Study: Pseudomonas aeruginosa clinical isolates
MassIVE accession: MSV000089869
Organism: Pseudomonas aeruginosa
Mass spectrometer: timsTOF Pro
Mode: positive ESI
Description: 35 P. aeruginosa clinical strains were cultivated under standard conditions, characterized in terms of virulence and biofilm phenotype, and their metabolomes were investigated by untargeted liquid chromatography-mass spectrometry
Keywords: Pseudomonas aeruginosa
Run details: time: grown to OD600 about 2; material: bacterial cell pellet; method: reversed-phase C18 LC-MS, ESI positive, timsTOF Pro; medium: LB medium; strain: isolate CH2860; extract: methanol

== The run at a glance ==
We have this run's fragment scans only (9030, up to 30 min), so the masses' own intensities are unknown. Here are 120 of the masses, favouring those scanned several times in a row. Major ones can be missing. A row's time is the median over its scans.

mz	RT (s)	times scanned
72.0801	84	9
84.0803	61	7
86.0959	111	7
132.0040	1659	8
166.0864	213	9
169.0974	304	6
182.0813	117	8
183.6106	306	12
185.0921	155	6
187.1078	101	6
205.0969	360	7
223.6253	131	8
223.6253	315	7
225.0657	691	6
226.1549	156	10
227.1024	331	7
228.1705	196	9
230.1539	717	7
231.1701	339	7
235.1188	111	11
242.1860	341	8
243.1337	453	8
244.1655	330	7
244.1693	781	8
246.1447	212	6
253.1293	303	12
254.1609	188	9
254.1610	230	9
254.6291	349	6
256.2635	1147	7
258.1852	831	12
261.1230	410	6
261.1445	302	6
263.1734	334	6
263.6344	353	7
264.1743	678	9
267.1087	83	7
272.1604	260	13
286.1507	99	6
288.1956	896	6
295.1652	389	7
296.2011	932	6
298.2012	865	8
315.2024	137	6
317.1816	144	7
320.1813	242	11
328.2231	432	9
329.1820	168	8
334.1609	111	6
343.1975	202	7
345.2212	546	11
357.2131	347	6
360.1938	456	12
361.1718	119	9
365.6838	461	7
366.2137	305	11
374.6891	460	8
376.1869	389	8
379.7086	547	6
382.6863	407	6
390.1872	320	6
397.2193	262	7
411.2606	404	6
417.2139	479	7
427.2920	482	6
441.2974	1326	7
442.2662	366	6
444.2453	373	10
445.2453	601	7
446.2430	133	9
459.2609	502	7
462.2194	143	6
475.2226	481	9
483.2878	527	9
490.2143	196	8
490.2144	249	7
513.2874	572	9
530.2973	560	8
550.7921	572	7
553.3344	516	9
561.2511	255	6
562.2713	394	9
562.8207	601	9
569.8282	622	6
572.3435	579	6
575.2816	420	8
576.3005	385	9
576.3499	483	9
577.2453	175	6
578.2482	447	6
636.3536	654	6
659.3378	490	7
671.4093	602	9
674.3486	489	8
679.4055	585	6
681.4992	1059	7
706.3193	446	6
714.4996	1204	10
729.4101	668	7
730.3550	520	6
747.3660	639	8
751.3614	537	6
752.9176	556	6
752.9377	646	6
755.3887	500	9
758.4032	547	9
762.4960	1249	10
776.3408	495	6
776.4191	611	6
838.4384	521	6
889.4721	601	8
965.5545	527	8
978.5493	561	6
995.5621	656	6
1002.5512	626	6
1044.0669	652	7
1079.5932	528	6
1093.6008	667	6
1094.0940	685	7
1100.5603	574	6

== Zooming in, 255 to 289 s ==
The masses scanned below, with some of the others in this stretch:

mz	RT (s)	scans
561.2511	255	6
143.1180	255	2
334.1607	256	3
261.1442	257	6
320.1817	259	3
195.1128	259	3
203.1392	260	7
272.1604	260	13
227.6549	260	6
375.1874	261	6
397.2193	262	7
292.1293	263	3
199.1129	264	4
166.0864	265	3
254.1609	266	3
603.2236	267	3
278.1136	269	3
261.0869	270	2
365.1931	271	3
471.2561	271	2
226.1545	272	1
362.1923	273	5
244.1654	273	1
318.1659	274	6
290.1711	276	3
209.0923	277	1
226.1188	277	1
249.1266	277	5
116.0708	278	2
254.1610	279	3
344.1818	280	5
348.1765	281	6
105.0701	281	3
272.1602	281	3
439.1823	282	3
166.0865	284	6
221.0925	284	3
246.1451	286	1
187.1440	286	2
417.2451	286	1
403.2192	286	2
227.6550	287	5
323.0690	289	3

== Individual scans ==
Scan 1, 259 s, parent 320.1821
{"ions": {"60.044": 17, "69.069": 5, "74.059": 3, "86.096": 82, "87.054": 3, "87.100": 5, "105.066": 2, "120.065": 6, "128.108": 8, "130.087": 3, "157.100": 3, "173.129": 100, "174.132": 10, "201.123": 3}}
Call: Ion C13H26N3O6+, likely [M+H]+ of C13H25N3O6; structure open. Class: Polypeptides.
Assigned peaks: 60.044: C2H6NO+; 69.069: C5H9+; 86.096: C5H12N+; 120.065: C4H10NO3+; 128.108: C7H14NO+; 173.129: C8H17N2O2+

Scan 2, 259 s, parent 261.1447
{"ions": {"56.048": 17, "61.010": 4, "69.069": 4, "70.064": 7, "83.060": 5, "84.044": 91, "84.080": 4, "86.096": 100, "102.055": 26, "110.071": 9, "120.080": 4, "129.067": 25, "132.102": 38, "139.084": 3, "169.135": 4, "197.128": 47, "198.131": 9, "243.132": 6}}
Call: [M+H]+ of C11H20N2O5; a weak lead is Glu-Leu, CC(C)CC(NC(=O)C(N)CCC(=O)O)C(=O)O or something close to it.
Possible structures for C11H20N2O5 [M+H]+ (probability): Glu-Leu, CC(C)CC(NC(=O)C(N)CCC(=O)O)C(=O)O (30%); glutamylisoleucine, CCC(C)C(NC(=O)C(N)CCC(=O)O)C(=O)O (4%); not listed (66%)
Assigned peaks: 83.060: C4H7N2+; 84.044: C4H6NO+; 86.096: C5H12N+; 102.055: C4H8NO2+; 120.080: C8H10N+; 129.067: C5H9N2O2+; 132.102: C6H14NO2+; 197.128: C10H17N2O2+ (CH2O2 + H2O lost)

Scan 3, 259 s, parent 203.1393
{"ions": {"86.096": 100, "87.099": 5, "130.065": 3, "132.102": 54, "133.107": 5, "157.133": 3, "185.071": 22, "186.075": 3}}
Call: Ion C9H19N2O3+, likely [M+H]+ of C9H18N2O3; structure open. A better scan would help confirm this.
Possible structures for C9H18N2O3 [M+H]+ (probability): Ala-Leu, CC(C)CC(NC(=O)C(C)N)C(=O)O (7%); Ala-Ile, CCC(C)C(NC(=O)C(C)N)C(=O)O (4%); not listed (89%)
Assigned peaks: 86.096: C5H12N+; 132.102: C6H14NO2+ (C3H5NO lost)

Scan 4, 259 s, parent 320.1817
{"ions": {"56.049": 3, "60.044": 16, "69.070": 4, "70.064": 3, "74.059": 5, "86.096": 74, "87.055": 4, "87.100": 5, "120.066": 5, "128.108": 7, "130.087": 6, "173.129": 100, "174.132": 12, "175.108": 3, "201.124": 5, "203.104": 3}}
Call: Ion C13H26N3O6+, likely [M+H]+ of C13H25N3O6; structure open. Class: Polypeptides.
Assigned peaks: 60.044: C2H6NO+; 69.070: C5H9+; 74.059: C3H8NO+; 86.096: C5H12N+; 120.066: C4H10NO3+; 128.108: C7H14NO+; 130.087: C6H12NO2+; 173.129: C8H17N2O2+; 201.124: C9H17N2O3+

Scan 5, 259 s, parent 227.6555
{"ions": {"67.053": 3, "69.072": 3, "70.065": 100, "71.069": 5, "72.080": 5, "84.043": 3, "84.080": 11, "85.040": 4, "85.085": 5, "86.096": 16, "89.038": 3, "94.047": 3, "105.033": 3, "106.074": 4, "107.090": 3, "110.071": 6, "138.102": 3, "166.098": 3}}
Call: Unknown.

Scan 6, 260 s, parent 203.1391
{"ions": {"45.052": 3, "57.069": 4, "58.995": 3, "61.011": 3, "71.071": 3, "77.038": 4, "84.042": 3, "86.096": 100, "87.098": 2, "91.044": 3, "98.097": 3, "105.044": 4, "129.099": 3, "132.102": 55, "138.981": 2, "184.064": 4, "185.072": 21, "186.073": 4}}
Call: Ion C9H19N2O3+, likely [M+H]+ of C9H18N2O3; structure open. Class: Carboxylic acids and derivatives. A better scan would help confirm this.
Possible structures for C9H18N2O3 [M+H]+ (probability): Ala-Leu, CC(C)CC(NC(=O)C(C)N)C(=O)O (23%); H-Beta-Ala-Leu-OH, CC(C)CC(NC(=O)CCN)C(=O)O (17%); Ala-Ile, CCC(C)C(NC(=O)C(C)N)C(=O)O (13%); not listed (47%)
Assigned peaks: 77.038: C6H5+; 86.096: C5H12N+; 132.102: C6H14NO2+ (C3H5NO lost)

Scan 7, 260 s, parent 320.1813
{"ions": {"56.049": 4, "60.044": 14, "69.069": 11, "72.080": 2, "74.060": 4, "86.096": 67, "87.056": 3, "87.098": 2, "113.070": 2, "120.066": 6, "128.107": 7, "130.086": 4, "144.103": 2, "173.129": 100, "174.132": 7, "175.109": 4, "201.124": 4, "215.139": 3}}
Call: Ion C13H26N3O6+, likely [M+H]+ of C13H25N3O6; structure open. Class: Polypeptides.
Assigned peaks: 60.044: C2H6NO+; 69.069: C5H9+; 74.060: C3H8NO+; 86.096: C5H12N+; 120.066: C4H10NO3+; 128.107: C7H14NO+; 173.129: C8H17N2O2+; 201.124: C9H17N2O3+

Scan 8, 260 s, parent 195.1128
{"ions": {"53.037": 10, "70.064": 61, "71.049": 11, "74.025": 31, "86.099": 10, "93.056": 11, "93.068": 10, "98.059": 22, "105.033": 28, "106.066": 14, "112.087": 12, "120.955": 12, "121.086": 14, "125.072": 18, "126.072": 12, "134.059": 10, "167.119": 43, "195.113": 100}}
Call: Ion C10H15N2O2+, likely [M+H]+ of C10H14N2O2; structure open.
Possible structures for C10H14N2O2 [M+H]+ (probability): O=C1C2CCCN2C(=O)C2CCCN12 (21%); O=CN1C=C(C2CCCN2C=O)CC1 (4%); not listed (75%)
Assigned peaks: 70.064: C4H8N+; 71.049: C4H7O+; 74.025: C2H4NO2+; 105.033: C7H5O+ (C3H10N2O lost); 106.066: C7H8N+ (C3H7NO2 lost); 167.119: C9H15N2O+ (CO lost); 195.113: precursor

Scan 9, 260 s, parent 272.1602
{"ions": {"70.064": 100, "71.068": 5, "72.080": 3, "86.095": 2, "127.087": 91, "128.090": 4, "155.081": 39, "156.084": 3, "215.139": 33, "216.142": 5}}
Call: [M+H]+ of C12H21N3O4; a weak lead is Gly-Pro-Val, CC(C)C(NC(=O)C1CCCN1C(=O)CN)C(=O)O or something close to it. Class: Polypeptides.
Assigned peaks: 70.064: C4H8N+; 127.087: C6H11N2O+; 155.081: C7H11N2O2+; 215.139: C10H19N2O3+ (C2H3NO lost)

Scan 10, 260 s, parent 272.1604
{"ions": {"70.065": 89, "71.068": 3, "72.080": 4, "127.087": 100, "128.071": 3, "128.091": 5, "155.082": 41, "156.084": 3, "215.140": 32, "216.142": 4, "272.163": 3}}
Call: [M+H]+ of C12H21N3O4; a weak lead is Gly-Pro-Val, CC(C)C(NC(=O)C1CCCN1C(=O)CN)C(=O)O or something close to it. Class: Polypeptides.
Assigned peaks: 70.065: C4H8N+; 72.080: C4H10N+; 127.087: C6H11N2O+; 155.082: C7H11N2O2+; 215.140: C10H19N2O3+ (C2H3NO lost); 272.163: precursor

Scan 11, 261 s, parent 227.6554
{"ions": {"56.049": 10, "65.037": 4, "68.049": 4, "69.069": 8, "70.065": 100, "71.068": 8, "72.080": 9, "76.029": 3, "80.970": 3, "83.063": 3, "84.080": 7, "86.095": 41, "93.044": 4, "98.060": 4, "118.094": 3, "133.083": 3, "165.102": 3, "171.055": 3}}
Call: Not annotated.

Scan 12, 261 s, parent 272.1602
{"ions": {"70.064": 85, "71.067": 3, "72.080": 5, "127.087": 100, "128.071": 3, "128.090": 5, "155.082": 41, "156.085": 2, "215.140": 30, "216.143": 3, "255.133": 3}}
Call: [M+H]+ of C12H21N3O4; a weak lead is Gly-Pro-Val, CC(C)C(NC(=O)C1CCCN1C(=O)CN)C(=O)O or something close to it. Class: Polypeptides.
Assigned peaks: 70.064: C4H8N+; 127.087: C6H11N2O+; 155.082: C7H11N2O2+; 215.140: C10H19N2O3+ (C2H3NO lost)

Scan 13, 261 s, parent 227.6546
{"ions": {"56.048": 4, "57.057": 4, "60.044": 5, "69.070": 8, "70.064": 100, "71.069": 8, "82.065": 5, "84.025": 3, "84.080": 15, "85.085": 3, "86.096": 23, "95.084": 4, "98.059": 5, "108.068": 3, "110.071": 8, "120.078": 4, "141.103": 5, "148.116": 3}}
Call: No annotation.

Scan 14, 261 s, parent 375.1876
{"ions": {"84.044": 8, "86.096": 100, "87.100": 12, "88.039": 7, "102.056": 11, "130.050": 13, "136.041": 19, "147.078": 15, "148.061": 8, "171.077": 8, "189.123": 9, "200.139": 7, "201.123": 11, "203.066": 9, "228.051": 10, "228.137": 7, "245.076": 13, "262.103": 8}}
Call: Ion C15H27N4O7+, likely [M+H]+ of C15H26N4O7; structure open. Class: Polypeptides.
Possible structures for C15H26N4O7 [M+H]+ (probability): Leu-Asn-Glu, CC(C)CC(N)C(=O)NC(CC(N)=O)C(=O)NC(CCC(=O)O)C(=O)O (27%); Ile-Asn-Glu, CCC(C)C(N)C(=O)NC(CC(N)=O)C(=O)NC(CCC(=O)O)C(=O)O (6%); not listed (67%)
Assigned peaks: 84.044: C4H6NO+; 86.096: C5H12N+; 88.039: C3H6NO2+; 102.056: C4H8NO2+; 130.050: C5H8NO3+; 148.061: C5H10NO4+; 171.077: C7H11N2O3+; 189.123: C8H17N2O3+; 200.139: C9H18N3O2+; 201.123: C9H17N2O3+; 203.066: C7H11N2O5+; 228.051: C9H10NO6+; 245.076: C9H13N2O6+; 262.103: C9H16N3O6+

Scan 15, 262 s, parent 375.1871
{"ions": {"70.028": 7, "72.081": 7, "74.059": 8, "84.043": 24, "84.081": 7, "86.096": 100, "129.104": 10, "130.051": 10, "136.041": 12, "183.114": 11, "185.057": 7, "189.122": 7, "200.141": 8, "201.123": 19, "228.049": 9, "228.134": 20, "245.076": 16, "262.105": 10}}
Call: Ion C15H27N4O7+, likely [M+H]+ of C15H26N4O7; structure open.
Possible structures for C15H26N4O7 [M+H]+ (probability): Leu-Asn-Glu, CC(C)CC(N)C(=O)NC(CC(N)=O)C(=O)NC(CCC(=O)O)C(=O)O (27%); Ile-Asn-Glu, CCC(C)C(N)C(=O)NC(CC(N)=O)C(=O)NC(CCC(=O)O)C(=O)O (6%); not listed (67%)
Assigned peaks: 70.028: C3H4NO+; 72.081: C4H10N+; 84.081: C5H10N+; 86.096: C5H12N+; 130.051: C5H8NO3+; 183.114: C9H15N2O2+; 201.123: C9H17N2O3+; 228.134: C10H18N3O3+; 245.076: C9H13N2O6+

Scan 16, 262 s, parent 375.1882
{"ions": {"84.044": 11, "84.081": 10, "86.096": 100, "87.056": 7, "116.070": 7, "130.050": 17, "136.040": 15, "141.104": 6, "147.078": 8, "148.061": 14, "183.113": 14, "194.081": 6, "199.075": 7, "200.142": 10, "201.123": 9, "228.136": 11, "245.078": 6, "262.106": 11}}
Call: Ion C15H27N4O7+, likely [M+H]+ of C15H26N4O7; structure open. Class: Polypeptides.
Possible structures for C15H26N4O7 [M+H]+ (probability): Leu-Asn-Glu, CC(C)CC(N)C(=O)NC(CC(N)=O)C(=O)NC(CCC(=O)O)C(=O)O (27%); Ile-Asn-Glu, CCC(C)C(N)C(=O)NC(CC(N)=O)C(=O)NC(CCC(=O)O)C(=O)O (6%); not listed (67%)
Assigned peaks: 84.044: C4H6NO+; 84.081: C5H10N+; 86.096: C5H12N+; 87.056: C3H7N2O+; 116.070: C5H10NO2+; 130.050: C5H8NO3+; 136.040: C7H6NO2+; 147.078: C5H11N2O3+; 148.061: C5H10NO4+; 183.113: C9H15N2O2+; 194.081: C10H12NO3+; 199.075: C13H11O2+; 201.123: C9H17N2O3+; 245.078: C9H13N2O6+

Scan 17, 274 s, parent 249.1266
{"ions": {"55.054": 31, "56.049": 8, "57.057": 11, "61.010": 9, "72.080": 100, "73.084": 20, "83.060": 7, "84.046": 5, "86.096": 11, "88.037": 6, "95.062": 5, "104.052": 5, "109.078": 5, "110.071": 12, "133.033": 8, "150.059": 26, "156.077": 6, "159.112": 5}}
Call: [M+H]+ of C10H20N2O3S; probably CSCCC(NC(=O)C(N)C(C)C)C(=O)O or a near isomer. Class: Carboxylic acids and derivatives.
Possible structures for C10H20N2O3S [M+H]+ (probability): CSCCC(NC(=O)C(N)C(C)C)C(=O)O (42%); not listed (58%)
Assigned peaks: 55.054: C4H7+; 56.049: C3H6N+; 61.010: C2H5S+; 72.080: C4H10N+; 83.060: C4H7N2+; 86.096: C5H12N+; 104.052: C4H10NS+; 133.033: C5H9O2S+; 150.059: C5H12NO2S+ (C5H9NO lost)

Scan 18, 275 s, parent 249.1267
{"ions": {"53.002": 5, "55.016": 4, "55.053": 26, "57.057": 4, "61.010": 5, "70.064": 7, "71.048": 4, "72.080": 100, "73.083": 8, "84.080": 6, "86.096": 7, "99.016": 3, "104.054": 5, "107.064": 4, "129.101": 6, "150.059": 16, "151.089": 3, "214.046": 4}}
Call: [M+H]+ of C10H20N2O3S; a weak lead is CSCCC(NC(=O)C(N)C(C)C)C(=O)O or something close to it. Class: Carboxylic acids and derivatives. A better scan would help confirm this.
Possible structures for C10H20N2O3S [M+H]+ (probability): CSCCC(NC(=O)C(N)C(C)C)C(=O)O (38%); not listed (62%)
Assigned peaks: 53.002: C3HO+; 55.053: C4H7+; 61.010: C2H5S+; 72.080: C4H10N+; 86.096: C5H12N+; 107.064: C3H11N2S+; 150.059: C5H12NO2S+ (C5H9NO lost)

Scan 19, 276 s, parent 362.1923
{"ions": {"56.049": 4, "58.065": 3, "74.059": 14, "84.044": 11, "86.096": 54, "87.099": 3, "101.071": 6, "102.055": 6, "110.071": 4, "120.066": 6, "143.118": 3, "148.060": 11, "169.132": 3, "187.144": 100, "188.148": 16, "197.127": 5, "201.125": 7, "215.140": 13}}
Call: [M+H]+ of C15H27N3O7; a weak lead is Thr-Ile-Glu, CCC(C)C(NC(=O)C(N)C(C)O)C(=O)NC(CCC(=O)O)C(=O)O or something close to it.
Possible structures for C15H27N3O7 [M+H]+ (probability): Thr-Ile-Glu, CCC(C)C(NC(=O)C(N)C(C)O)C(=O)NC(CCC(=O)O)C(=O)O (41%); not listed (59%)
Assigned peaks: 56.049: C3H6N+; 84.044: C4H6NO+; 86.096: C5H12N+; 101.071: C4H9N2O+; 102.055: C4H8NO2+; 120.066: C4H10NO3+; 148.060: C5H10NO4+; 187.144: C9H19N2O2+; 215.140: C10H19N2O3+

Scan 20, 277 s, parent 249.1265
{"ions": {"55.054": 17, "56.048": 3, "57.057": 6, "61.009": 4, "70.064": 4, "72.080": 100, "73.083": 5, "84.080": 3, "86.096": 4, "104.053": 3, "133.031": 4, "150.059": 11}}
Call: Ion C10H21N2O3S+, likely [M+H]+ of C10H20N2O3S; structure open. A better scan would help confirm this.
Assigned peaks: 55.054: C4H7+; 72.080: C4H10N+; 133.031: C5H9O2S+; 150.059: C5H12NO2S+ (C5H9NO lost)

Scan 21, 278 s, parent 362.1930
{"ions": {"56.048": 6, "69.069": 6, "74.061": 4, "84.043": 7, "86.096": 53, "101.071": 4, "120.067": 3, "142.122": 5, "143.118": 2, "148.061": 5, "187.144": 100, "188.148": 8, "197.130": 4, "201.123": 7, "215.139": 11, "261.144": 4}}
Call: [M+H]+ of C15H27N3O7; a weak lead is Thr-Ile-Glu, CCC(C)C(NC(=O)C(N)C(C)O)C(=O)NC(CCC(=O)O)C(=O)O or something close to it.
Possible structures for C15H27N3O7 [M+H]+ (probability): Thr-Ile-Glu, CCC(C)C(NC(=O)C(N)C(C)O)C(=O)NC(CCC(=O)O)C(=O)O (41%); not listed (59%)
Assigned peaks: 69.069: C5H9+; 86.096: C5H12N+; 101.071: C4H9N2O+; 142.122: C8H16NO+; 148.061: C5H10NO4+; 187.144: C9H19N2O2+; 197.130: C10H17N2O2+; 201.123: C9H17N2O3+; 215.139: C10H19N2O3+; 261.144: C11H21N2O5+

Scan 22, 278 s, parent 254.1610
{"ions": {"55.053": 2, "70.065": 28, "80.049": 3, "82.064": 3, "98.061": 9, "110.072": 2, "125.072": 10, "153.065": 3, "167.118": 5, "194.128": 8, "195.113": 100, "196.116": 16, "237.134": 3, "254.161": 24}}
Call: [M+H]+ of C11H19N5O2; a weak lead is Verpacamide A, NC(N)=NCCCC1NC(=O)C2CCCN2C1=O or something close to it. Class: Carboxylic acids and derivatives.
Assigned peaks: 70.065: C4H8N+; 98.061: C5H8NO+; 125.072: C6H9N2O+; 167.118: C9H15N2O+ (C2H5N3O lost); 194.128: C10H16N3O+ (CH4N2O lost); 195.113: C10H15N2O2+ (CH5N3 lost); 254.161: precursor

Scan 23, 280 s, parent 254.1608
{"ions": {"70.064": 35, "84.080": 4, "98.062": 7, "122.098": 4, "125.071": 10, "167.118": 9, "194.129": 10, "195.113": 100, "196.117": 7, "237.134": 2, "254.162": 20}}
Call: [M+H]+ of C11H19N5O2; a weak lead is Verpacamide A, NC(N)=NCCCC1NC(=O)C2CCCN2C1=O or something close to it.
Assigned peaks: 70.064: C4H8N+; 125.071: C6H9N2O+; 167.118: C9H15N2O+ (C2H5N3O lost); 194.129: C10H16N3O+ (CH4N2O lost); 195.113: C10H15N2O2+ (CH5N3 lost); 254.162: precursor

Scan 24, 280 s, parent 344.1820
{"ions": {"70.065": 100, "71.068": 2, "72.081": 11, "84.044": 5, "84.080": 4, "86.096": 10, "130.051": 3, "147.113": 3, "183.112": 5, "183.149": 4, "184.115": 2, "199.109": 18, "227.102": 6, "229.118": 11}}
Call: [M+H]+ of C15H25N3O6; a weak lead is Pro-Glu-Val, CC(C)C(NC(=O)C(CCC(=O)O)NC(=O)C1CCCN1)C(=O)O or something close to it.
Possible structures for C15H25N3O6 [M+H]+ (probability): Pro-Glu-Val, CC(C)C(NC(=O)C(CCC(=O)O)NC(=O)C1CCCN1)C(=O)O (44%); not listed (56%)
Assigned peaks: 70.065: C4H8N+; 72.081: C4H10N+; 84.044: C4H6NO+; 86.096: C5H12N+; 183.112: C9H15N2O2+; 227.102: C10H15N2O4+; 229.118: C10H17N2O4+

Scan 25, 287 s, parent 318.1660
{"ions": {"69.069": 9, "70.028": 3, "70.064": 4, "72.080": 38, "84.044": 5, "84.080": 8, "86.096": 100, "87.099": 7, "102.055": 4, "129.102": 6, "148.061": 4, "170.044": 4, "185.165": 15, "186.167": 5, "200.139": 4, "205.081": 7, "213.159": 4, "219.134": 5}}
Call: [M+H]+ of C13H23N3O6; a weak lead is Leu-Gly-Glu, CC(C)CC(N)C(=O)NCC(=O)NC(CCC(=O)O)C(=O)O or something close to it. Class: Polypeptides.
Assigned peaks: 72.080: C4H10N+; 84.044: C4H6NO+; 86.096: C5H12N+; 102.055: C4H8NO2+; 129.102: C6H13N2O+; 148.061: C5H10NO4+; 185.165: C10H21N2O+; 219.134: C9H19N2O4+ (C4H5NO2 lost)

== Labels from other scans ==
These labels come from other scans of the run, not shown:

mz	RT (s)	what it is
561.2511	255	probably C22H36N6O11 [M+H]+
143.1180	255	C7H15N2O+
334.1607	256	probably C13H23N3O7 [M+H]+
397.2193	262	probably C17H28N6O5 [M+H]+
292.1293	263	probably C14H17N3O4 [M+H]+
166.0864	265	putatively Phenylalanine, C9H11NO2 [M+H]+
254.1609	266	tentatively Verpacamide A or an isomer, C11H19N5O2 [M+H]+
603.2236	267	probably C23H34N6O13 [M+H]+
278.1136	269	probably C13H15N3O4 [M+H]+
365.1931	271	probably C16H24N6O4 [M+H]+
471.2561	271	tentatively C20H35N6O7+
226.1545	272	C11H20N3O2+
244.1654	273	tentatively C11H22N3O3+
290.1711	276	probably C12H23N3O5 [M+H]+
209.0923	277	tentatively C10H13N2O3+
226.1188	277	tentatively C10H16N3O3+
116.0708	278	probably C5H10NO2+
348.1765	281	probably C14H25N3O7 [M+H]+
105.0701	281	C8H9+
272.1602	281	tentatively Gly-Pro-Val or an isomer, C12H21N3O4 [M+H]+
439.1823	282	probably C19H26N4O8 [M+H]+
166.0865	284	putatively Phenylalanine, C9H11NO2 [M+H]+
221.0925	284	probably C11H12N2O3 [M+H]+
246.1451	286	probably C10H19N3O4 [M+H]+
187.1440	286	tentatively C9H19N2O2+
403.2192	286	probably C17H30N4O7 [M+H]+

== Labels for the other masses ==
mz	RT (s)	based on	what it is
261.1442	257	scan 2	tentatively Glu-Leu or an isomer, C11H20N2O5 [M+H]+
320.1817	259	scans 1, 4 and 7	probably C13H25N3O6 [M+H]+
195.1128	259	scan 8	probably C10H14N2O2 [M+H]+
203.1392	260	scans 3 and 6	probably C9H18N2O3 [M+H]+
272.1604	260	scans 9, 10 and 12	tentatively Gly-Pro-Val or an isomer, C12H21N3O4 [M+H]+
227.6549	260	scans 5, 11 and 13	no label
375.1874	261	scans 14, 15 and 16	probably C15H26N4O7 [M+H]+
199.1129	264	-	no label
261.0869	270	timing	probably [M+H-NH3]+ of the molecule that gives 278.1136 (C13H15N3O4)
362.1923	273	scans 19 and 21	tentatively Thr-Ile-Glu or an isomer, C15H27N3O7 [M+H]+
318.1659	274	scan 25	tentatively Leu-Gly-Glu or an isomer, C13H23N3O6 [M+H]+
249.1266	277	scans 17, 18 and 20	likely CSCCC(NC(=O)C(N)C(C)C)C(=O)O or an isomer, C10H20N2O3S [M+H]+
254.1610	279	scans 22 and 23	tentatively Verpacamide A or an isomer, C11H19N5O2 [M+H]+
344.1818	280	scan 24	tentatively Pro-Glu-Val or an isomer, C15H25N3O6 [M+H]+
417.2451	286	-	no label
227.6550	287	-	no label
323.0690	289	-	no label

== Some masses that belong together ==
- At 269 s, 2 masses probably come from one molecule, C13H15N3O4: 278.1136 [M+H]+ and 261.0869 [M+H-NH3]+.